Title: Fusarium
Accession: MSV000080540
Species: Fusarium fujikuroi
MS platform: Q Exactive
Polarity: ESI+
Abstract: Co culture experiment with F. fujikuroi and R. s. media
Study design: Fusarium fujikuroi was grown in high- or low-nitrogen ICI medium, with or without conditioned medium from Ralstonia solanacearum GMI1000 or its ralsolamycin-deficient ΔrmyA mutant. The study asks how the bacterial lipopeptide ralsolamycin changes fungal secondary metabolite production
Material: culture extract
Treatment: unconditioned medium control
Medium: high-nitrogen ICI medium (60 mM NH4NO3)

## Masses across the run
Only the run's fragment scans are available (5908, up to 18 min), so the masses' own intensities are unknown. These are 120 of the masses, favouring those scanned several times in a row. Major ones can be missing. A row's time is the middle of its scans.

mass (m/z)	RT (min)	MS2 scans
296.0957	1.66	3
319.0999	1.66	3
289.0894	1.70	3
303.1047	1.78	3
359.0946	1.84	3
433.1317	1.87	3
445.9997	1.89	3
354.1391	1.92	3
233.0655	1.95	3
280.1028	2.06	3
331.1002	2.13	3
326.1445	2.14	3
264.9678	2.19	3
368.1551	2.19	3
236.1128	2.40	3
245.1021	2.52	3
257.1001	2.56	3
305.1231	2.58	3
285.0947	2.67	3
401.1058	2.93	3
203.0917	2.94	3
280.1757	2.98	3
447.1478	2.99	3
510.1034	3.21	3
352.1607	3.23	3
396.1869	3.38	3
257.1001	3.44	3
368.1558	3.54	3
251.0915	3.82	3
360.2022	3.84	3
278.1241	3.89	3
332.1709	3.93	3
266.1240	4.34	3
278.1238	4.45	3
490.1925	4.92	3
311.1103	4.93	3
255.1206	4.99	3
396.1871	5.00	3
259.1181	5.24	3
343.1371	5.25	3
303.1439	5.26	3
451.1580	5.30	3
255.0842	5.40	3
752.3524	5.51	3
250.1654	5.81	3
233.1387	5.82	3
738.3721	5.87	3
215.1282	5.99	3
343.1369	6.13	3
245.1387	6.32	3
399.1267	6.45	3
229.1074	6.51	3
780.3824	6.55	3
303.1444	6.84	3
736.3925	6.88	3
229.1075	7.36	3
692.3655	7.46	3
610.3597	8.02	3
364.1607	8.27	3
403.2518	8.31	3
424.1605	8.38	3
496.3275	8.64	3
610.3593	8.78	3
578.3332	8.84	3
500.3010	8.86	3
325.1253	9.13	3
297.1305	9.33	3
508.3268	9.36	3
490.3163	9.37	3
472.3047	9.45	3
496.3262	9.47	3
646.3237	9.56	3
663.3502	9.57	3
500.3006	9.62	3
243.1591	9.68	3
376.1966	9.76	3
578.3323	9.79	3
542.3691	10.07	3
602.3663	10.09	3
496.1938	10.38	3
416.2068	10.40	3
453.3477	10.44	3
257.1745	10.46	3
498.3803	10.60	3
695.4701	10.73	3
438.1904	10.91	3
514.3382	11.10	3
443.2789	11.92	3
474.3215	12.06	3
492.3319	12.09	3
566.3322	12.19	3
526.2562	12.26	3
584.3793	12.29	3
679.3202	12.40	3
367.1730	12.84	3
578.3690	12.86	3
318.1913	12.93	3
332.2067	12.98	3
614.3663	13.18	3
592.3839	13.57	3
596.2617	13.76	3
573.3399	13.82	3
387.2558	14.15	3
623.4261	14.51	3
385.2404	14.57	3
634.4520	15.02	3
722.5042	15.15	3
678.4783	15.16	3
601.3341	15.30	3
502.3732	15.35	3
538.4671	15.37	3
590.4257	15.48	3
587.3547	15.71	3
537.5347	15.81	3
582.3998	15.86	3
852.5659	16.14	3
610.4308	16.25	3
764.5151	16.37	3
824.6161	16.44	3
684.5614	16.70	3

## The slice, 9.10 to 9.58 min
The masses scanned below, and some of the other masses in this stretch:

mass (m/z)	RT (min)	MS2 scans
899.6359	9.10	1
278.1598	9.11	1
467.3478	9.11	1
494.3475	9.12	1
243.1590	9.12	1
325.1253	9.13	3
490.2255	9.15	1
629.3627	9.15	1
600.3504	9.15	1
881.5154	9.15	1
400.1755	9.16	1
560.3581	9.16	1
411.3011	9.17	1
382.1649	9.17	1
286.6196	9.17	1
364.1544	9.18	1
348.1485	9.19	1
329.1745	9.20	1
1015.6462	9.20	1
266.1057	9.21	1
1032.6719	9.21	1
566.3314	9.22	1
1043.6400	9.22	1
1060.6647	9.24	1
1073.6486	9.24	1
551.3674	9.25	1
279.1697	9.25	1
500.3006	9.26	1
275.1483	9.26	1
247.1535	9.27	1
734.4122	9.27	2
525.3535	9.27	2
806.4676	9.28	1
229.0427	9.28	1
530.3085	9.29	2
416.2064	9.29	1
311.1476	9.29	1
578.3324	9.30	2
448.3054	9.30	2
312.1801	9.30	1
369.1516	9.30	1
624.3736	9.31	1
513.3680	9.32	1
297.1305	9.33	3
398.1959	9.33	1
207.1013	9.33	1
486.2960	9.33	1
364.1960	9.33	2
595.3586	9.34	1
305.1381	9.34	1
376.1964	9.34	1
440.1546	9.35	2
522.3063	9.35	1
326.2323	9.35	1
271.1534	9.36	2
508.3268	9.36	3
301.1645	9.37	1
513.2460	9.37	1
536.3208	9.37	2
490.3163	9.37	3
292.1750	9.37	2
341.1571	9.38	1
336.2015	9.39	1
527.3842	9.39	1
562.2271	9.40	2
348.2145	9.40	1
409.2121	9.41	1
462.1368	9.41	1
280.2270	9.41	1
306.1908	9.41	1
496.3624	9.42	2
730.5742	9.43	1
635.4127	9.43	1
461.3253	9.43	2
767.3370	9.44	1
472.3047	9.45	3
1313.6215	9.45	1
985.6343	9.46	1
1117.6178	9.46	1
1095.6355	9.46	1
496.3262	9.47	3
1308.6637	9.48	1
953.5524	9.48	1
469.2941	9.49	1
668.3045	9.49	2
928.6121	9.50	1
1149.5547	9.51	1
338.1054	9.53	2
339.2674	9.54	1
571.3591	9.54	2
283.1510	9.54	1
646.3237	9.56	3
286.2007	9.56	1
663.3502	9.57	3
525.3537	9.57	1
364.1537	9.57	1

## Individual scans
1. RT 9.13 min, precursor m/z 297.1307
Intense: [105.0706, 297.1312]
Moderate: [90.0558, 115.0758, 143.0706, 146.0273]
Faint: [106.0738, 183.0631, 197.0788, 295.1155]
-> C13H22NaO6+; most likely C13H22O6 as [M+Na]+. No structure assigned.
Assigned peaks:
  105.0706 C8H9+
  115.0758 C6H11O2+
  183.0631 C7H12NaO4+
  197.0788 C8H14NaO4+
  297.1312 C13H22NaO6+ precursor

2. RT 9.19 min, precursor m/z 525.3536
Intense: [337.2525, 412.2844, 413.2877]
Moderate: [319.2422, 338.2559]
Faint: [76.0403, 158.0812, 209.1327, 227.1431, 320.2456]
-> C28H49N2O7+; most likely C28H45NO7 as [M+NH4]+. No structure assigned.

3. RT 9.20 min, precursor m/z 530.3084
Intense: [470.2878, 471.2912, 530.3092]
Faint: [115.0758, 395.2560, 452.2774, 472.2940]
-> Elutes with scan 2, and together they fit one molecule, C28H45NO7, as [M+NH4]+ there and [M+Na]+ here. So this ion is probably C28H45NNaO7+.
Assigned peaks:
  452.2774 C26H39NNaO4+ (C2H6O3 lost)
  470.2878 C26H41NNaO5+ (C2H4O2 lost)
  530.3092 C28H45NNaO7+ precursor

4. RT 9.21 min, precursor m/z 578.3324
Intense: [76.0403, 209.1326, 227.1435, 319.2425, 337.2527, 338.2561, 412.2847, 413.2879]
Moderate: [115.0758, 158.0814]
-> Tentative formulas, best first: C31H48NO9+ 0.65. Assuming C31H48NO9+: fragments: 412.2847 C26H38NO3+, 337.2527 C24H33O+, 319.2425 C24H31+, 227.1435 C16H19O+, 209.1326 C16H17+, 158.0814 C7H12NO3+, 115.0758 C6H11O2+. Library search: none.

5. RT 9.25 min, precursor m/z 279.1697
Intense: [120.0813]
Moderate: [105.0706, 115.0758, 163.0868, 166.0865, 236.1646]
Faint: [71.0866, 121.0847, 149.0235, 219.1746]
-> C15H23N2O3+; most likely C15H22N2O3 as [M+H]+. No structure assigned.
Assigned peaks:
  71.0866 C5H11+
  105.0706 C8H9+
  115.0758 C6H11O2+
  120.0813 C8H10N+
  149.0235 C8H5O3+
  163.0868 C9H11N2O+
  166.0865 C9H12NO2+
  236.1646 C14H22NO2+ (HNCO lost)

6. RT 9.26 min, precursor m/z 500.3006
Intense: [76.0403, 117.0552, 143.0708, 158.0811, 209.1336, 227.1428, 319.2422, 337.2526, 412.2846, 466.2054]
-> Tentative formulas, best first: C29H42NO6+ 0.75. Assuming C29H42NO6+: fragment formulas: 412.2846 C26H38NO3+, 337.2526 C24H33O+, 319.2422 C24H31+, 227.1428 C16H19O+, 209.1336 C16H17+, 158.0811 C7H12NO3+, 117.0552 C5H9O3+, 76.0403 C2H6NO2+. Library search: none.

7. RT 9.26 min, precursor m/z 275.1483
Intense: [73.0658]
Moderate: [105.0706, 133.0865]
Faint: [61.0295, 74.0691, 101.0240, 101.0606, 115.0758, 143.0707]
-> Best ion formula, uncertain: C13H23O6+.
Assigned peaks:
  61.0295 C2H5O2+
  73.0658 C4H9O+
  105.0706 C8H9+
  115.0758 C6H11O2+
  133.0865 C6H13O3+

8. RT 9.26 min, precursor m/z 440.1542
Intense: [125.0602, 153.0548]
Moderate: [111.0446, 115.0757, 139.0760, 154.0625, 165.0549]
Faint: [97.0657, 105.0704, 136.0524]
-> Best ion formula, uncertain: C20H26NO10+.
Assigned peaks:
  97.0657 C6H9O+
  105.0704 C8H9+
  111.0446 C6H7O2+
  115.0757 C6H11O2+
  125.0602 C7H9O2+
  139.0760 C8H11O2+
  153.0548 C8H9O3+
  154.0625 C8H10O3+•
  165.0549 C9H9O3+

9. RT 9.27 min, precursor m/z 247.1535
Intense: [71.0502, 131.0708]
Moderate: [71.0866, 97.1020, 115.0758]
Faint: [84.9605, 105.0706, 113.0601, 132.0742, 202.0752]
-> C12H23O5+; most likely C12H22O5 as [M+H]+. No structure assigned.
Assigned peaks:
  71.0502 C4H7O+
  71.0866 C5H11+
  97.1020 C7H13+
  105.0706 C8H9+
  113.0601 C6H9O2+
  115.0758 C6H11O2+
  131.0708 C6H11O3+

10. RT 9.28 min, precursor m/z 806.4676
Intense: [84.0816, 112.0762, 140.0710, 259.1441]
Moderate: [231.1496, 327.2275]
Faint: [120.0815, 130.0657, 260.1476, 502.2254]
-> By mass alone: 130.0657 C9H8N+, 120.0815 C8H10N+, 112.0762 C6H10NO+, 84.0816 C5H10N+. Possible markers: 84.0816 (lysine or pipecolate immonium). No formula scored well. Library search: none.

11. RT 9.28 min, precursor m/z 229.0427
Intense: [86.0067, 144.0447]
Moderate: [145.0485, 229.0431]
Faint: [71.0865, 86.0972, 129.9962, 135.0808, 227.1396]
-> [M+H]+ of C12H8N2OS, probably Indothiazinone, O=C(c1nccs1)c1c[nH]c2ccccc12.
Possible structures for C12H8N2OS [M+H]+ (probability):
  0.80 Indothiazinone, O=C(c1nccs1)c1c[nH]c2ccccc12
  0.20 other
Assigned peaks:
  86.0067 C3H4NS+
  144.0447 C9H6NO+ from *C(=O)c1c[nH]c2ccccc12
  229.0431 C12H9N2OS+ precursor

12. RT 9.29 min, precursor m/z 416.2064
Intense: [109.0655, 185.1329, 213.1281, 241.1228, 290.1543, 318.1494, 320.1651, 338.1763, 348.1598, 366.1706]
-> Tentatively CC=C(C=C(C)C=C(C)C=CC=C(C)C(=O)C1C(=O)NC2(O)CCOC12)C(=O)OC or a related isomer (C23H29NO6, [M+H]+).
Possible structures for C23H29NO6 [M+H]+ (probability):
  0.20 CC=C(C=C(C)C=C(C)C=CC=C(C)C(=O)C1C(=O)NC2(O)CCOC12)C(=O)OC
  0.80 other
Assigned peaks:
  109.0655 C7H9O+
  185.1329 C14H17+
  213.1281 C15H17O+
  241.1228 C16H17O2+
  290.1543 C20H20NO+
  318.1494 C21H20NO2+
  320.1651 C21H22NO2+
  338.1763 C21H24NO3+ (C2H6O3 lost)
  348.1598 C22H22NO3+
  366.1706 C22H24NO4+

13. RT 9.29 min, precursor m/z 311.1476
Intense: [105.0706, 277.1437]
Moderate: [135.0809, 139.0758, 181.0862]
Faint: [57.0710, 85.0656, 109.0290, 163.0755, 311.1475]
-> Best ion formula, uncertain: C14H24NaO6+. This spectrum alone may not be enough to confirm it.
Assigned peaks:
  57.0710 C4H9+
  85.0656 C5H9O+
  105.0706 C8H9+
  109.0290 C6H5O2+
  135.0809 C9H11O+
  139.0758 C8H11O2+
  163.0755 C10H11O2+
  181.0862 C10H13O3+
  311.1475 C14H24NaO6+ precursor

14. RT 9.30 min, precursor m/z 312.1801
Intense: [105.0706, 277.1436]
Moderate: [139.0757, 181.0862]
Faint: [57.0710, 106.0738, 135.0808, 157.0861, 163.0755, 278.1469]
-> C16H26NO5+; most likely C16H22O5 as [M+NH4]+. No structure assigned.
Assigned peaks:
  105.0706 C8H9+
  135.0808 C9H11O+
  139.0757 C8H11O2+
  181.0862 C10H13O3+
  277.1436 C16H21O4+ (H2O + NH3 lost)

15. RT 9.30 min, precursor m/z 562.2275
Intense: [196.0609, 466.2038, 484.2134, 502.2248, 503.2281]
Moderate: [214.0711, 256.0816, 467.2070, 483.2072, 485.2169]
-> Best ion formula, uncertain: C28H36NO11+.
Assigned peaks:
  196.0609 C9H10NO4+
  214.0711 C9H12NO5+
  256.0816 C11H14NO6+
  484.2134 C27H32O8+•

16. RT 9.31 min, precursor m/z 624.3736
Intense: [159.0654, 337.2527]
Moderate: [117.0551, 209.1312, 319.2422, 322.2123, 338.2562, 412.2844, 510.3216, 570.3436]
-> C33H54NO10+; most likely C33H53NO10 as [M+H]+. No structure assigned.
Assigned peaks:
  117.0551 C5H9O3+
  159.0654 C7H11O4+
  319.2422 C24H31+
  337.2527 C24H33O+
  412.2844 C26H38NO3+
  510.3216 C31H44NO5+
  570.3436 C33H48NO7+ (3 H2O lost)

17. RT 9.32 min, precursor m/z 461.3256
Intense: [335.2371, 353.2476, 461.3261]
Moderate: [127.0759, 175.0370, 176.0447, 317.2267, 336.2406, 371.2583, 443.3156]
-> The ion is C28H45O5+. Some main peaks are unassigned, so the spectrum may be mixed.

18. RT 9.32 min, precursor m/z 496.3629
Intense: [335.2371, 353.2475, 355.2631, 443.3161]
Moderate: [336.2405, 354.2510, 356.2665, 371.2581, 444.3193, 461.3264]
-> The ion is C28H50NO6+. Some main peaks are unassigned, so the spectrum may be mixed.

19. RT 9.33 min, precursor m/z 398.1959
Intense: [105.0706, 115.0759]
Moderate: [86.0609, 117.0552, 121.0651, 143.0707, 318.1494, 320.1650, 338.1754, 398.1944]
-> Comes out with scan 12, and the two masses fit one molecule, C23H29NO6, as [M+H]+ there and [M+H-H2O]+ here. The ion is then C23H28NO5+.
Assigned peaks:
  86.0609 C4H8NO+
  105.0706 C8H9+
  115.0759 C6H11O2+
  117.0552 C5H9O3+
  121.0651 C8H9O+
  318.1494 C21H20NO2+
  320.1650 C21H22NO2+ (C2H6O3 lost)
  338.1754 C21H24NO3+ (C2H4O2 lost)
  398.1944 C23H28NO5+ precursor

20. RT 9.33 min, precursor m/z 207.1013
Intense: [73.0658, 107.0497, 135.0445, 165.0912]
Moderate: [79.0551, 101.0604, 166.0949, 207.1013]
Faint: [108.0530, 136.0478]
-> C12H15O3+; most likely C12H14O3 as [M+H]+. No structure assigned.
Assigned peaks:
  73.0658 C4H9O+
  79.0551 C6H7+
  101.0604 C5H9O2+
  107.0497 C7H7O+
  135.0445 C8H7O2+ (C4H8O lost)
  165.0912 C10H13O2+ (C2H2O lost)
  207.1013 C12H15O3+ precursor

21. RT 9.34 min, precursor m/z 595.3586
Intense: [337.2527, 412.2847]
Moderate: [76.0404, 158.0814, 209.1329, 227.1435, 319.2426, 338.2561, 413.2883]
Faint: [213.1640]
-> By mass alone: 76.0404 C2H6NO2+. Tentative formulas, best first: C31H51N2O9+ 0.21. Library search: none.

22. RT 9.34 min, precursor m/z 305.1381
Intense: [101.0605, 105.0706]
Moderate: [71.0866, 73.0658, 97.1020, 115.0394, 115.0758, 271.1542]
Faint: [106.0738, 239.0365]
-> C17H21O5+; most likely C17H20O5 as [M+H]+. No structure assigned.
Assigned peaks:
  71.0866 C5H11+
  73.0658 C4H9O+
  97.1020 C7H13+
  101.0605 C5H9O2+
  105.0706 C8H9+
  115.0394 C5H7O3+
  115.0758 C6H11O2+

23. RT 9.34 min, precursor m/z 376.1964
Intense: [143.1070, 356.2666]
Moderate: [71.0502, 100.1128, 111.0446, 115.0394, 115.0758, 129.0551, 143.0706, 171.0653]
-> Best ion formula, uncertain: C17H30NO8+.
Assigned peaks:
  71.0502 C4H7O+
  111.0446 C6H7O2+
  115.0394 C5H7O3+
  115.0758 C6H11O2+
  129.0551 C6H9O3+
  143.1070 C8H15O2+
  171.0653 C8H11O4+

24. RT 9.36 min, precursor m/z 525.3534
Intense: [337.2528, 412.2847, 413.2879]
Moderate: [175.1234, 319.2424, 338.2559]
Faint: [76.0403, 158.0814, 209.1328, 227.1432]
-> C28H49N2O7+; most likely C28H45NO7 as [M+NH4]+. No structure assigned.
Possible structures for C28H45NO7 [M+NH4]+ (probability):
  0.09 CC(=O)OC1CCC2(C)C(C1)CC(O)C1C2CC(O)C2(C)C(C(C)CCC(=O)NCC(=O)O)CCC12 (in silico)
  0.04 CC(=O)OC1CC2C(C(O)CC3CC(O)CCC32C)C2CCC(C(C)CCC(=O)NCC(=O)O)C12C (in silico)
  0.04 CC(=O)OC1CC2CC(O)CCC2(C)C2CC(O)C3(C)C(C(C)CCC(=O)NCC(=O)O)CCC3C12 (in silico)
  0.83 other
Assigned peaks:
  76.0403 C2H6NO2+
  158.0814 C7H12NO3+
  175.1234 C11H15N2+
  209.1328 C16H17+
  227.1432 C16H19O+
  412.2847 C26H38NO3+

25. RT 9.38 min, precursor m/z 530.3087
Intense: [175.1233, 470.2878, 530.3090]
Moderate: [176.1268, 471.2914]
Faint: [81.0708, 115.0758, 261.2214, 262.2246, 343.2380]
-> Elutes with scan 2, and together they fit one molecule, C28H45NO7, as [M+NH4]+ there and [M+Na]+ here. The ion is then C28H45NNaO7+.

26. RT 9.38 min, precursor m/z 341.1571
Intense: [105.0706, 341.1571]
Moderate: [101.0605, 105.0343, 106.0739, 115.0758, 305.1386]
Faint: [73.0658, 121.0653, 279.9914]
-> C15H26NaO7+; most likely C15H26O7 as [M+Na]+. No structure assigned. This ion alone may not settle the call.
Assigned peaks:
  73.0658 C4H9O+
  101.0605 C5H9O2+
  105.0343 C7H5O+
  105.0706 C8H9+
  115.0758 C6H11O2+
  121.0653 C8H9O+
  341.1571 C15H26NaO7+ precursor

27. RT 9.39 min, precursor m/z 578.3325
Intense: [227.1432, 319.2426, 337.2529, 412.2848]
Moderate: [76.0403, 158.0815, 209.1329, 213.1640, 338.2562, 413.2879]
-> By mass alone: 76.0403 C2H6NO2+. No formula scored well. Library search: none.

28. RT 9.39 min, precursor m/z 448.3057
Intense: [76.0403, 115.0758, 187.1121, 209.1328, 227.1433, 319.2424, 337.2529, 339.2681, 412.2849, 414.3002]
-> [M+H-H2O]+ of C26H43NO6; probably glycocholic acid, CC(CCC(=O)NCC(=O)O)C1CCC2C3C(O)CC4CC(O)CCC4(C)C3CC(O)C12C or a near isomer. Class: Steroids and steroid derivatives.
Possible structures for C26H43NO6 [M+H-H2O]+ (probability):
  0.21 glycocholic acid, CC(CCC(=O)NCC(=O)O)C1CCC2C3C(O)CC4CC(O)CCC4(C)C3CC(O)C12C
  0.04 CC(CCC(=O)NCC(=O)O)C1CCC2C3(O)CCC4CC(O)CCC4(C)C3CC(O)C12C
  0.04 glycohyocholic acid, CC(CCC(=O)NCC(=O)O)C1CCC2C3C(O)C(O)C4CC(O)CCC4(C)C3CCC12C
  0.71 other
Assigned peaks:
  76.0403 C2H6NO2+
  115.0758 C6H11O2+
  187.1121 C13H15O+
  209.1328 C16H17+
  227.1433 C16H19O+
  319.2424 C24H31+
  337.2529 C24H33O+
  339.2681 C24H35O+
  412.2849 C26H38NO3+ (2 H2O lost)

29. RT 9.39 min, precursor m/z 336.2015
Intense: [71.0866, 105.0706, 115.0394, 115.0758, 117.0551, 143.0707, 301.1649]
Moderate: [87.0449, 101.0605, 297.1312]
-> Comes out with scan 26, and together they fit one molecule, C15H26O7, as [M+Na]+ there and [M+NH4]+ here. So this ion is probably C15H30NO7+.
Assigned peaks:
  71.0866 C5H11+
  87.0449 C4H7O2+
  101.0605 C5H9O2+
  105.0706 C8H9+
  115.0394 C5H7O3+
  115.0758 C6H11O2+
  117.0551 C5H9O3+
  301.1649 C15H25O6+ (H2O + NH3 lost)

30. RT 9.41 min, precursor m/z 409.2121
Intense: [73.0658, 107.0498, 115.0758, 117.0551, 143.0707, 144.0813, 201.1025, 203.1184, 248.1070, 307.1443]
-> C24H29N2O4+; most likely C24H28N2O4 as [M+H]+. No structure assigned.
Assigned peaks:
  73.0658 C4H9O+
  107.0498 C7H7O+
  115.0758 C6H11O2+
  117.0551 C5H9O3+
  144.0813 C10H10N+
  201.1025 C12H13N2O+
  203.1184 C12H15N2O+
  248.1070 C17H14NO+
  307.1443 C19H19N2O2+

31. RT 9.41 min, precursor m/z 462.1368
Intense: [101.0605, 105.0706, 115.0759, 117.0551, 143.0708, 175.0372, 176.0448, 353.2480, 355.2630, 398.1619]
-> By mass alone: 117.0551 C5H9O3+, 115.0759 C6H11O2+, 105.0706 C8H9+, 101.0605 C5H9O2+. No formula scored well. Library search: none.

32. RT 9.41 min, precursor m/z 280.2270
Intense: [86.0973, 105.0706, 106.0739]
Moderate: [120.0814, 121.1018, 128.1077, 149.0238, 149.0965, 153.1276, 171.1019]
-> The ion is C17H30NO2+.
Assigned peaks:
  105.0706 C8H9+
  121.1018 C9H13+
  149.0965 C10H13O+
  153.1276 C10H17O+

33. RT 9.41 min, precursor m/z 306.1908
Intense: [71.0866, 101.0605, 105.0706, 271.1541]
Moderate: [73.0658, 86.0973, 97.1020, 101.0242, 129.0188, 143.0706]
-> C14H28NO6+; most likely C14H24O6 as [M+NH4]+. No structure assigned.
Assigned peaks:
  71.0866 C5H11+
  73.0658 C4H9O+
  97.1020 C7H13+
  101.0242 C4H5O3+
  101.0605 C5H9O2+
  105.0706 C8H9+
  129.0188 C5H5O4+
  271.1541 C14H23O5+ (H2O + NH3 lost)

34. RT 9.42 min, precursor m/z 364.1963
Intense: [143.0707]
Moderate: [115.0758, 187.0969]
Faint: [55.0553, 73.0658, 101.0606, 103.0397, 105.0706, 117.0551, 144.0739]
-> C16H30NO8+; most likely C16H26O8 as [M+NH4]+. No structure assigned.
Assigned peaks:
  73.0658 C4H9O+
  105.0706 C8H9+
  115.0758 C6H11O2+
  117.0551 C5H9O3+
  187.0969 C9H15O4+

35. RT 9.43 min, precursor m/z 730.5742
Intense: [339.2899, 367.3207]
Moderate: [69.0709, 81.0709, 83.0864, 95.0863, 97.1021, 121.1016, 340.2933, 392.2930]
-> The ion is C41H81NO7P+. Class: Glycerophospholipids.
Assigned peaks:
  69.0709 C5H9+
  81.0709 C6H9+
  83.0864 C6H11+
  95.0863 C7H11+
  97.1021 C7H13+
  121.1016 C9H13+
  339.2899 C21H39O3+
  367.3207 C23H43O3+
  392.2930 C20H43NO4P+

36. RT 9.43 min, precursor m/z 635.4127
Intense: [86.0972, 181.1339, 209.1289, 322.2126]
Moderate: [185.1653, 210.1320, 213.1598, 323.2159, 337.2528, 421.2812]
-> C32H55N6O7+; most likely C32H54N6O7 as [M+H]+. No structure assigned. Class: Carboxylic acids and derivatives.
Assigned peaks:
  86.0972 C5H12N+
  181.1339 C10H17N2O+
  185.1653 C10H21N2O+
  209.1289 C11H17N2O2+
  213.1598 C11H21N2O2+
  337.2528 C24H33O+
  421.2812 C22H37N4O4+

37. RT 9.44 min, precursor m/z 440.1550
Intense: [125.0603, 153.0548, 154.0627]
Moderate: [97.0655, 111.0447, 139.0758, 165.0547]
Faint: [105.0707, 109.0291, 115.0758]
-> Best ion formula, uncertain: C20H26NO10+.
Assigned peaks:
  97.0655 C6H9O+
  105.0707 C8H9+
  109.0291 C6H5O2+
  111.0447 C6H7O2+
  115.0758 C6H11O2+
  125.0603 C7H9O2+
  139.0758 C8H11O2+
  153.0548 C8H9O3+
  154.0627 C8H10O3+•
  165.0547 C9H9O3+

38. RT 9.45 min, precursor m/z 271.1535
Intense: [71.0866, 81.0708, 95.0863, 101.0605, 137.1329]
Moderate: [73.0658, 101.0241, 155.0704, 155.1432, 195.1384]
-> Best ion formula, uncertain: C14H23O5+.
Assigned peaks:
  71.0866 C5H11+
  73.0658 C4H9O+
  81.0708 C6H9+
  95.0863 C7H11+
  101.0241 C4H5O3+
  101.0605 C5H9O2+
  137.1329 C10H17+
  155.0704 C8H11O3+
  155.1432 C10H19O+
  195.1384 C12H19O2+ (C2H4O3 lost)

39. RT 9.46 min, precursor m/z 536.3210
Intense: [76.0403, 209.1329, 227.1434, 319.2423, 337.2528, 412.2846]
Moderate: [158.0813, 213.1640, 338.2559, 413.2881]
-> By mass alone: 76.0403 C2H6NO2+. No formula scored well. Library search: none.

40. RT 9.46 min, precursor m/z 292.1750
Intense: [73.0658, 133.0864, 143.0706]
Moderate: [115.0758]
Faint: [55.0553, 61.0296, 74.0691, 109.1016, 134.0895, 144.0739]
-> This mass peaks at the same time as that of scan 1, and together they fit one molecule, C13H22O6, as [M+Na]+ there and [M+NH4]+ here. The ion is then C13H26NO6+.
Assigned peaks:
  73.0658 C4H9O+
  115.0758 C6H11O2+
  133.0864 C6H13O3+

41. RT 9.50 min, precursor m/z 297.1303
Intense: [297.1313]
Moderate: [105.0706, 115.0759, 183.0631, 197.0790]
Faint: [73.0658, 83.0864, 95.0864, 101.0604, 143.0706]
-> C13H22NaO6+; most likely C13H22O6 as [M+Na]+. No structure assigned.
Assigned peaks:
  73.0658 C4H9O+
  83.0864 C6H11+
  95.0864 C7H11+
  101.0604 C5H9O2+
  105.0706 C8H9+
  115.0759 C6H11O2+
  183.0631 C7H12NaO4+
  197.0790 C8H14NaO4+
  297.1313 C13H22NaO6+ precursor

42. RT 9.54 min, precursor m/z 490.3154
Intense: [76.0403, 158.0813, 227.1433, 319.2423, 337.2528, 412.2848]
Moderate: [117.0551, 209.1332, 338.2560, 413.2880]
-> The ion is C28H44NO6+.
Assigned peaks:
  76.0403 C2H6NO2+
  117.0551 C5H9O3+
  158.0813 C7H12NO3+
  209.1332 C16H17+
  227.1433 C16H19O+
  337.2528 C24H33O+
  412.2848 C26H38NO3+ (C2H6O3 lost)

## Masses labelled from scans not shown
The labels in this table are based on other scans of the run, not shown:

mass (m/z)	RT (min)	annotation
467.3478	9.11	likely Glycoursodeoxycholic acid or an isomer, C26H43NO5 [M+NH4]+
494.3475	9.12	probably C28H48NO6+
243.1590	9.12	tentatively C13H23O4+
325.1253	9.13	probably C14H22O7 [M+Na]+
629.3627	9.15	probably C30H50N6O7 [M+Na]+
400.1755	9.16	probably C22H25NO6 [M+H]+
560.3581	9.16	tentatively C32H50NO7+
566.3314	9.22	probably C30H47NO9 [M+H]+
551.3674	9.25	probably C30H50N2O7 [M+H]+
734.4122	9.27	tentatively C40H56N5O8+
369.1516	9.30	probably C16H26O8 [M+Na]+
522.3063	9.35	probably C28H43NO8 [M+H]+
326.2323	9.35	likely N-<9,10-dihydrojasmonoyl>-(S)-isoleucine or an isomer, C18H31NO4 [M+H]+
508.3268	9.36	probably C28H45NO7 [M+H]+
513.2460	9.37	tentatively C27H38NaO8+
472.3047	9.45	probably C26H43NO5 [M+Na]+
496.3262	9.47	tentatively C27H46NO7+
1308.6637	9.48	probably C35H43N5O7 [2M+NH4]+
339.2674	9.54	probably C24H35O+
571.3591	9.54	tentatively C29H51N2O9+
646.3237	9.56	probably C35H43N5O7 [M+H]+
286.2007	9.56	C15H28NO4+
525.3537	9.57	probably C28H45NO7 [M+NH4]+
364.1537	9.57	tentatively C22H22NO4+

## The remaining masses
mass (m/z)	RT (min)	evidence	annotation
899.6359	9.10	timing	probably [2M+H]+ of the molecule that gives 467.3478 (likely Glycoursodeoxycholic acid or an isomer)
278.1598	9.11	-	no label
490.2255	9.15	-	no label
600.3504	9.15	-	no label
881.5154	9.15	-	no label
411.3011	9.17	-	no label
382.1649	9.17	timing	probably [M+H-H2O]+ of the molecule that gives 400.1755 (C22H25NO6)
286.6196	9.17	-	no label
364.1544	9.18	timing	probably [M+H-2H2O]+ of the molecule that gives 400.1755 (C22H25NO6)
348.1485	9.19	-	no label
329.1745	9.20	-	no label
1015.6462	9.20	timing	probably [2M+H]+ of the molecule that gives 525.3535 (C28H45NO7)
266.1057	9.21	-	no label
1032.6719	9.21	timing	probably [2M+NH4]+ of the molecule that gives 525.3535 (C28H45NO7)
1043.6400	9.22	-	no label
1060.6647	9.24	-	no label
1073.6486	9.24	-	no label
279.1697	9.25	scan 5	probably C15H22N2O3 [M+H]+
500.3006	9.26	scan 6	no label
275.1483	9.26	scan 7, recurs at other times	tentatively C13H23O6+ (perhaps background, or a peak's tail)
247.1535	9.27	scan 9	probably C12H22O5 [M+H]+
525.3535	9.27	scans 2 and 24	probably C28H45NO7 [M+NH4]+
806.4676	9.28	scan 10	no label
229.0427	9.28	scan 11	likely Indothiazinone, C12H8N2OS [M+H]+
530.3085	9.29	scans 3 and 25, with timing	probably [M+Na]+ of the molecule that gives 525.3535 (C28H45NO7)
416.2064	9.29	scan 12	tentatively CC=C(C=C(C)C=C(C)C=CC=C(C)C(=O)C1C(=O)NC2(O)CCOC12)C(=O)OC or an isomer, C23H29NO6 [M+H]+
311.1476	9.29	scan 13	tentatively C14H24NaO6+
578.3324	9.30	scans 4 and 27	no label
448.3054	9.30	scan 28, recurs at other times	likely glycocholic acid or an isomer, C26H43NO6 [M+H-H2O]+ (perhaps background, or a peak's tail)
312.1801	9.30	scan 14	probably C16H22O5 [M+NH4]+
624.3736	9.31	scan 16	probably C33H53NO10 [M+H]+
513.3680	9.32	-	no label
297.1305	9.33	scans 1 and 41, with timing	probably [M+Na]+ of the molecule that gives 292.1750 (C13H22O6)
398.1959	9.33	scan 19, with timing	probably [M+H-H2O]+ of the molecule that gives 416.2064 (C23H29NO6)
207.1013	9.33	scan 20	probably C12H14O3 [M+H]+
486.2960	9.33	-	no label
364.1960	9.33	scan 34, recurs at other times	probably C16H26O8 [M+NH4]+ (perhaps background, or a peak's tail)
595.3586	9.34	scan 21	no label
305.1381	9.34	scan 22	probably C17H20O5 [M+H]+
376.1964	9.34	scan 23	tentatively C17H30NO8+
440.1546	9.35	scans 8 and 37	tentatively C20H26NO10+
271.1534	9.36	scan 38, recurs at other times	tentatively C14H23O5+ (perhaps background, or a peak's tail)
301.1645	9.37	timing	probably [M+H-H2O]+ of the molecule that gives 336.2015 (C15H26O7)
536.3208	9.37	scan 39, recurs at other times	no label (perhaps background, or a peak's tail)
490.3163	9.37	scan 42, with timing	probably [M+H-H2O]+ of the molecule that gives 508.3268 (C28H45NO7)
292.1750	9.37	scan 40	probably C13H22O6 [M+NH4]+
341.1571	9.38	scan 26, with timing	probably [M+Na]+ of the molecule that gives 336.2015 (C15H26O7)
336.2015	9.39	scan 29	probably C15H26O7 [M+NH4]+
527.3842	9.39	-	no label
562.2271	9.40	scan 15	tentatively C28H36NO11+
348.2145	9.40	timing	probably [M+Na]+ of the molecule that gives 326.2323 (likely N-<9,10-dihydrojasmonoyl>-(S)-isoleucine or an isomer)
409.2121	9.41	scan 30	probably C24H28N2O4 [M+H]+
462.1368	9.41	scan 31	no label
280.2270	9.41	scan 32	C17H30NO2+
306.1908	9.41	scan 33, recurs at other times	probably C14H24O6 [M+NH4]+ (perhaps background, or a peak's tail)
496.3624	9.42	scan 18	probably C28H50NO6+ (the spectrum may be mixed)
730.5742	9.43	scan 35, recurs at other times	C41H81NO7P+ (perhaps background, or a peak's tail)
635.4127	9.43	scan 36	probably C32H54N6O7 [M+H]+
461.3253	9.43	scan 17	probably C28H45O5+ (the spectrum may be mixed)
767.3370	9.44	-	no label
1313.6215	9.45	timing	probably [2M+Na]+ of the molecule that gives 1308.6637 (C35H43N5O7)
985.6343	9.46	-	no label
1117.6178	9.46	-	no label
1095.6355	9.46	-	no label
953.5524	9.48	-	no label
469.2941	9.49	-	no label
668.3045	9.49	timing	probably [M+Na]+ of the molecule that gives 646.3237 (C35H43N5O7)
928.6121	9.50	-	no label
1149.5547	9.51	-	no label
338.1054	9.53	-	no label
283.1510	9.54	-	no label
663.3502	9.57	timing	probably [M+NH4]+ of the molecule that gives 646.3237 (C35H43N5O7)

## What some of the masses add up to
- At 9.11 min, 2 masses probably come from one molecule, likely Glycoursodeoxycholic acid or an isomer (C26H43NO5): 467.3478 [M+NH4]+ and 899.6359 [2M+H]+.
- At 9.16 min, 3 masses probably come from one molecule, C22H25NO6: 400.1755 [M+H]+, 382.1649 [M+H-H2O]+ and 364.1544 [M+H-2H2O]+.
- At 9.27 min, 4 masses probably come from one molecule, C28H45NO7: 525.3535 [M+NH4]+, 530.3085 [M+Na]+, 1015.6462 [2M+H]+ and 1032.6719 [2M+NH4]+.
- At 9.29 min, 2 masses probably come from one molecule, tentatively CC=C(C=C(C)C=C(C)C=CC=C(C)C(=O)C1C(=O)NC2(O)CCOC12)C(=O)OC or an isomer (C23H29NO6): 416.2064 [M+H]+ and 398.1959 [M+H-H2O]+.
- At 9.35 min, 2 masses probably come from one molecule, likely N-<9,10-dihydrojasmonoyl>-(S)-isoleucine or an isomer (C18H31NO4): 326.2323 [M+H]+ and 348.2145 [M+Na]+.
- At 9.36 min, 2 masses probably come from one molecule, C28H45NO7: 508.3268 [M+H]+ and 490.3163 [M+H-H2O]+.
- At 9.37 min, 2 masses probably come from one molecule, C13H22O6: 292.1750 [M+NH4]+ and 297.1305 [M+Na]+.
- At 9.39 min, 3 masses probably come from one molecule, C15H26O7: 336.2015 [M+NH4]+, 341.1571 [M+Na]+ and 301.1645 [M+H-H2O]+.
- At 9.48 min, 2 masses probably come from one molecule, C35H43N5O7: 1308.6637 [2M+NH4]+ and 1313.6215 [2M+Na]+.
- At 9.56 min, 3 masses probably come from one molecule, C35H43N5O7: 646.3237 [M+H]+, 668.3045 [M+Na]+ and 663.3502 [M+NH4]+.